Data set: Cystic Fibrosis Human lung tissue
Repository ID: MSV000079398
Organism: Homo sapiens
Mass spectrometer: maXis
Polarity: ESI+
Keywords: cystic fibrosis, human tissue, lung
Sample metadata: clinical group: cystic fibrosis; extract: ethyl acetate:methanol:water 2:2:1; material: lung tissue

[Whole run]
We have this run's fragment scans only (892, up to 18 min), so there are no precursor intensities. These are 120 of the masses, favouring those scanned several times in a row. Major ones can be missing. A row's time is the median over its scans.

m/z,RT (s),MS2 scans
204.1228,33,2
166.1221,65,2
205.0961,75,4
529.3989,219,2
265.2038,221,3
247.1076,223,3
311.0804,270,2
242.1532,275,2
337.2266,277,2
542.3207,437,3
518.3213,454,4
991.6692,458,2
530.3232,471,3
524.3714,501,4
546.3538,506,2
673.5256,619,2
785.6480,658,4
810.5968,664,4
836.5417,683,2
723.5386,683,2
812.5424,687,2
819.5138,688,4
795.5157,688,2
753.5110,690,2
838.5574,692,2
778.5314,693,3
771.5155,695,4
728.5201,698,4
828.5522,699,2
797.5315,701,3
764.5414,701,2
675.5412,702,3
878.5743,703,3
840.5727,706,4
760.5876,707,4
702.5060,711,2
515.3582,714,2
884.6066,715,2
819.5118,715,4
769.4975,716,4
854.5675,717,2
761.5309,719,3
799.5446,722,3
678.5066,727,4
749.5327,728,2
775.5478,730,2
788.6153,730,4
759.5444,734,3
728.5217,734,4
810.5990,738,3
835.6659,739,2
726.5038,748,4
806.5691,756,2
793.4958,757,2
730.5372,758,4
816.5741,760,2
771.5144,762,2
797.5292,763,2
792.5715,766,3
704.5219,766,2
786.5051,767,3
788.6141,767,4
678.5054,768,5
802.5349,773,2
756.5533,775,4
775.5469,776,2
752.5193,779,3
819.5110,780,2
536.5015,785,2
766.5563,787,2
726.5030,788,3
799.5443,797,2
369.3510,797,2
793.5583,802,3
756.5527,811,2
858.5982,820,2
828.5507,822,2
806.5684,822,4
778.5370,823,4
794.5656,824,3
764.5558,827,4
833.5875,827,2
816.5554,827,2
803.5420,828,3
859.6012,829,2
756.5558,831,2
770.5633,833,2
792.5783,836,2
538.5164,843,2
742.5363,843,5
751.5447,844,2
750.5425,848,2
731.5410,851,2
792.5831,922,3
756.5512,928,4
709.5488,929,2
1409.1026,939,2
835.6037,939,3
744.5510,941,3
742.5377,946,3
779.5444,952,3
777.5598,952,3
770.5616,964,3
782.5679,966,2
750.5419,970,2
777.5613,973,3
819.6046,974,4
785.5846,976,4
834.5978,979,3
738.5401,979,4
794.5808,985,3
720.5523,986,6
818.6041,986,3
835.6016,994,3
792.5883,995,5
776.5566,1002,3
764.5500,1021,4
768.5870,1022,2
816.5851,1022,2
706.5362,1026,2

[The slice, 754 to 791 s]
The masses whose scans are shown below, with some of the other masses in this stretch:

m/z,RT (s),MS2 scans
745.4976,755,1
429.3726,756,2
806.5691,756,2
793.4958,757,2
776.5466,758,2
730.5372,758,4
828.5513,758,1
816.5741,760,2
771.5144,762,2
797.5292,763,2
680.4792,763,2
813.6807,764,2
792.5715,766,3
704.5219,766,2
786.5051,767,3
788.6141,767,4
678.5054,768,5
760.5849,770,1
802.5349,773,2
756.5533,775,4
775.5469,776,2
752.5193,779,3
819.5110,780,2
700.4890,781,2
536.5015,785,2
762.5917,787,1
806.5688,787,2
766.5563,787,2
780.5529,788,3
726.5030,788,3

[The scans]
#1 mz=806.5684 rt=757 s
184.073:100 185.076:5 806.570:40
phosphatidylcholine; PC 38:6; C46H80NO8P; [M+H]+.

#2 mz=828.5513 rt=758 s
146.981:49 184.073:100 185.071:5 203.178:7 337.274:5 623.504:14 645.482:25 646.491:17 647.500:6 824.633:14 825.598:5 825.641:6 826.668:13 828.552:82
Elutes with scan 1, and together they fit one molecule, C46H80NO8P, as [M+H]+ there and [M+Na]+ here. So this ion is probably C46H80NNaO8P+.
Annotated peaks:
  828.552 = C46H80NNaO8P+ precursor
  337.274 = C21H37O3+

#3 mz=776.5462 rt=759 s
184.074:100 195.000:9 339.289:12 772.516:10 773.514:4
Best ion formula, uncertain: C41H79NO10P+. (p = 0.80). Likely class: Glycerophospholipids. A better scan would help confirm this.
Annotated peaks:
  339.289 = C21H39O3+

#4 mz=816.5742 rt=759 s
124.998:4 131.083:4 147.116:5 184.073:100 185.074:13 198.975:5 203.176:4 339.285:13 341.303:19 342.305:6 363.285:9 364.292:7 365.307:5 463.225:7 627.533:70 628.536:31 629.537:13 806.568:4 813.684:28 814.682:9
Fragments are those of a phosphatidylglycerol (or its isomer BMP). Mass fits PG 38:4, C44H79O10P, as [M+NH4]+.
Annotated peaks:
  627.533 = C41H71O4+
  365.307 = C23H41O3+
  341.303 = C21H41O3+
  147.116 = C11H15+

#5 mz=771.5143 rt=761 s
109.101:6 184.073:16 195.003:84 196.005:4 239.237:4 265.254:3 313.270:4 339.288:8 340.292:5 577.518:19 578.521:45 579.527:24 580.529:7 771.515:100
Best ion formula, uncertain: C40H77NaO10P+.
Annotated peaks:
  771.515 = C40H77NaO10P+ precursor
  265.254 = C18H33O+
  239.237 = C16H31O+
  195.003 = C3H9NaO6P+
  109.101 = C8H13+

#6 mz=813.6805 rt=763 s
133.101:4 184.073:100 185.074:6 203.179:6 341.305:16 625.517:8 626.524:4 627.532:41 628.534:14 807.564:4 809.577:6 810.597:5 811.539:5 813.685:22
Fragments are those of a sphingomyelin. Mass fits SM 42:2;O2, C47H93N2O6P, as [M+H]+.
Annotated peaks:
  813.685 = C47H94N2O6P+ precursor
  626.524 = C37H73NO4P+
  341.305 = C21H41O3+
  203.179 = C15H23+
  133.101 = C10H13+

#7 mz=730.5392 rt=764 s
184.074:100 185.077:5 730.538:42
Likely formula C40H76NO8P ([M+H]+, ion C40H77NO8P+). (p = 0.94) Likely class: Glycerophospholipids.

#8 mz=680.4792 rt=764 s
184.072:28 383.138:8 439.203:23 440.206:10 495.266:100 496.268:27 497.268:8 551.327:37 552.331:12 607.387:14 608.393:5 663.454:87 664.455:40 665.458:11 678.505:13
Best ion formula, uncertain: C42H67NO4P+. (p = 0.86). Likely class: Organic phosphoric acids and derivatives.
Annotated peaks:
  663.454 = C42H64O4P+ loss of NH3
  607.387 = C38H56O4P+ loss of C4H11N
  551.327 = C34H48O4P+
  495.266 = C30H40O4P+
  439.203 = C26H32O4P+
  383.138 = C22H24O4P+

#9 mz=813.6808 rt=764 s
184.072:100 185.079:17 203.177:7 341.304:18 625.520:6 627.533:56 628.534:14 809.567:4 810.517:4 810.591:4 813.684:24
Level 3: SM 42:2;O2 | C47H93N2O6P | [M+H]+.
Annotated peaks:
  813.684 = C47H94N2O6P+ precursor
  341.304 = C21H41O3+
  203.177 = C10H23N2O2+

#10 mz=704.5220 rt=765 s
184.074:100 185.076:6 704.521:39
Likely formula C38H74NO8P ([M+H]+, ion C38H75NO8P+). (p = 1.00) Likely class: Glycerophospholipids.

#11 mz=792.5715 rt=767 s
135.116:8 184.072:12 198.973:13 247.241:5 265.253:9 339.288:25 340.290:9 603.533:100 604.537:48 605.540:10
Fragments are those of a phosphatidylglycerol (or its isomer BMP). Mass fits PG 36:2, C42H79O10P, as [M+NH4]+.
Annotated peaks:
  603.533 = C39H71O4+
  339.288 = C21H39O3+
  265.253 = C18H33O+
  247.241 = C18H31+
  135.116 = C10H15+

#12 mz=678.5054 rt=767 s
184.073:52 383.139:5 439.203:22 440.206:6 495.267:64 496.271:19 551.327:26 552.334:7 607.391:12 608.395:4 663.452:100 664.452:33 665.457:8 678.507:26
Fragments are those of a phosphatidylcholine. Mass fits PC 28:0, C36H72NO8P, as [M+H]+.

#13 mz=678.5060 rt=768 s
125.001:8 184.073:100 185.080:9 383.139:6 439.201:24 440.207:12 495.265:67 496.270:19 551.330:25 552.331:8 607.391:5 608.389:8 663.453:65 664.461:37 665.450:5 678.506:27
[M+H]+ of PC 28:0, C36H72NO8P (rule-based lipid annotation). Only the total of carbons and double bonds is known.

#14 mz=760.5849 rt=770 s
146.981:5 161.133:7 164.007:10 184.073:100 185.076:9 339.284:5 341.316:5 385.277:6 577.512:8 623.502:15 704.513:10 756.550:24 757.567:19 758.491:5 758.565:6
Likely formula C42H82NO8P ([M+H]+, ion C42H83NO8P+). (p = 0.98). Likely class: Glycerophospholipids.
Annotated peaks:
  161.133 = C12H17+

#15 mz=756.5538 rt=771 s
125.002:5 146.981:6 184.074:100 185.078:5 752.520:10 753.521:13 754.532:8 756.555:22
Likely formula C42H78NO8P ([M+H]+, ion C42H79NO8P+). (p = 0.94) Likely class: Glycerophospholipids.

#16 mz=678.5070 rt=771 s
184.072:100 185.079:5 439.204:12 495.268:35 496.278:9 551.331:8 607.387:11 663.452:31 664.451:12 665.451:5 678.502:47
Level 3: PC 28:0 | C36H72NO8P | [M+H]+.

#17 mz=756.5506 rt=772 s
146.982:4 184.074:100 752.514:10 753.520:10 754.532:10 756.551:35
Likely formula C42H78NO8P ([M+H]+, ion C42H79NO8P+). (p = 0.95) Likely class: Glycerophospholipids.

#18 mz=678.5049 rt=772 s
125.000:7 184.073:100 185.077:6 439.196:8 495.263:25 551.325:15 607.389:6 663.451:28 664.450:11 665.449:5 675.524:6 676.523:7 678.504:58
Lipid: PC 28:0 (C36H72NO8P, [M+H]+).

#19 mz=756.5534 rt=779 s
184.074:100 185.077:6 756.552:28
Likely formula C42H78NO8P ([M+H]+, ion C42H79NO8P+). (p = 0.98) Likely class: Glycerophospholipids.

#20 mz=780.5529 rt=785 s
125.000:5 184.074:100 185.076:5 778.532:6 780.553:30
Likely formula C44H78NO8P ([M+H]+, ion C44H79NO8P+). (p = 0.98) Likely class: Glycerophospholipids.

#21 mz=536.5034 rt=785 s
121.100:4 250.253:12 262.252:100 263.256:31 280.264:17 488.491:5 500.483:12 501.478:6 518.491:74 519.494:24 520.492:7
Likely formula C34H65NO3 ([M+H]+, ion C34H66NO3+). (p = 1.00). Likely class: Sphingolipids.
Annotated peaks:
  518.491 = C34H64NO2+ loss of H2O
  500.483 = C34H62NO+ loss of 2 H2O
  280.264 = C18H34NO+
  262.252 = C18H32N+
  250.253 = C17H32N+

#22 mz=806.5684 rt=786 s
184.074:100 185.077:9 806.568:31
Likely formula C46H80NO8P ([M+H]+, ion C46H81NO8P+). (p = 0.91) Likely class: Glycerophospholipids.

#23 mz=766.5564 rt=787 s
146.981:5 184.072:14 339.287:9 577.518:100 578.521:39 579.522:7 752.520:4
Likely formula C40H77O10P ([M+NH4]+, ion C40H81NO10P+). (p = 0.94). Likely class: Glycerophospholipids.
Annotated peaks:
  577.518 = C37H69O4+
  339.287 = C21H39O3+

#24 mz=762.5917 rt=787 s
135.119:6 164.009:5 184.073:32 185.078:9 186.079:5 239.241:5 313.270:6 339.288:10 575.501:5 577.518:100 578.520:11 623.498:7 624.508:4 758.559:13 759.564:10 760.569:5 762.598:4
Best ion formula, uncertain: C42H83NO8P+. The selected precursor is its M+2 isotope peak. (p = 0.57)

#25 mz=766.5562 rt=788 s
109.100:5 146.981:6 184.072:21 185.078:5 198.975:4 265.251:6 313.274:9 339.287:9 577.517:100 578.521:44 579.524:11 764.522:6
Ion formula C40H81NO10P+; adduct and structure open. (p = 0.99). Likely class: Glycerophospholipids.
Annotated peaks:
  577.517 = C37H69O4+
  339.287 = C21H39O3+
  313.274 = C19H37O3+
  265.251 = C18H33O+
  109.100 = C8H13+

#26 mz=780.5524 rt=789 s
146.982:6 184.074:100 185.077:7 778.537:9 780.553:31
Likely formula C44H78NO8P ([M+H]+, ion C44H79NO8P+). (p = 0.98) Likely class: Glycerophospholipids.

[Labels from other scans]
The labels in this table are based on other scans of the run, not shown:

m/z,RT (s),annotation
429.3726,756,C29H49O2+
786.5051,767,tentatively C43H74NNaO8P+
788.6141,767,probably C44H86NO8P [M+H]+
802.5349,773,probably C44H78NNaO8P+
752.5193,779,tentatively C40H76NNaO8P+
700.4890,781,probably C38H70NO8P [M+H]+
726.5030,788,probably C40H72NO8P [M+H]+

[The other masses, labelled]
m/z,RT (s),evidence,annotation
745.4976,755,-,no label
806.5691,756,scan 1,"PC 38:6, C46H80NO8P [M+H]+"
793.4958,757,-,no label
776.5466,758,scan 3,tentatively C41H79NO10P+
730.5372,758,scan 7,probably C40H76NO8P [M+H]+
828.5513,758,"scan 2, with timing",probably [M+Na]+ of the molecule that gives 806.5691 (PC 38:6)
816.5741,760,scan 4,"PG 38:4 or its isomer BMP, C44H79O10P [M+NH4]+"
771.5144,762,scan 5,tentatively C40H77NaO10P+
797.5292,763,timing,probably [M+Na]+ of the molecule that gives 792.5715 (PG 36:2 or its isomer BMP)
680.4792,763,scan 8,tentatively C42H67NO4P+
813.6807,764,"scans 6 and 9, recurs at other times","SM 42:2;O2, C47H93N2O6P [M+H]+ (perhaps background, or a peak's tail)"
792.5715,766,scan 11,"PG 36:2 or its isomer BMP, C42H79O10P [M+NH4]+"
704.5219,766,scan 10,probably C38H74NO8P [M+H]+
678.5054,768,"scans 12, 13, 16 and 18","PC 28:0, C36H72NO8P [M+H]+"
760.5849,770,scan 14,probably C42H82NO8P [M+H]+
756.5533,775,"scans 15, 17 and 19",probably C42H78NO8P [M+H]+
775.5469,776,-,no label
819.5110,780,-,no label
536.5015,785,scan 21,probably C34H65NO3 [M+H]+
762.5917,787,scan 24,perhaps an isotope peak of C42H83NO8P+
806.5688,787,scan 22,probably C46H80NO8P [M+H]+
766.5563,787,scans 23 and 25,probably C40H77O10P [M+NH4]+
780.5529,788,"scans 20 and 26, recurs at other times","probably C44H78NO8P [M+H]+ (perhaps background, or a peak's tail)"

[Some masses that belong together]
- At 756 s, 2 masses probably come from one molecule, PC 38:6 (C46H80NO8P): 806.5691 [M+H]+ and 828.5513 [M+Na]+.
- At 766 s, 2 masses probably come from one molecule, PG 36:2 or its isomer BMP (C42H79O10P): 792.5715 [M+NH4]+ and 797.5292 [M+Na]+.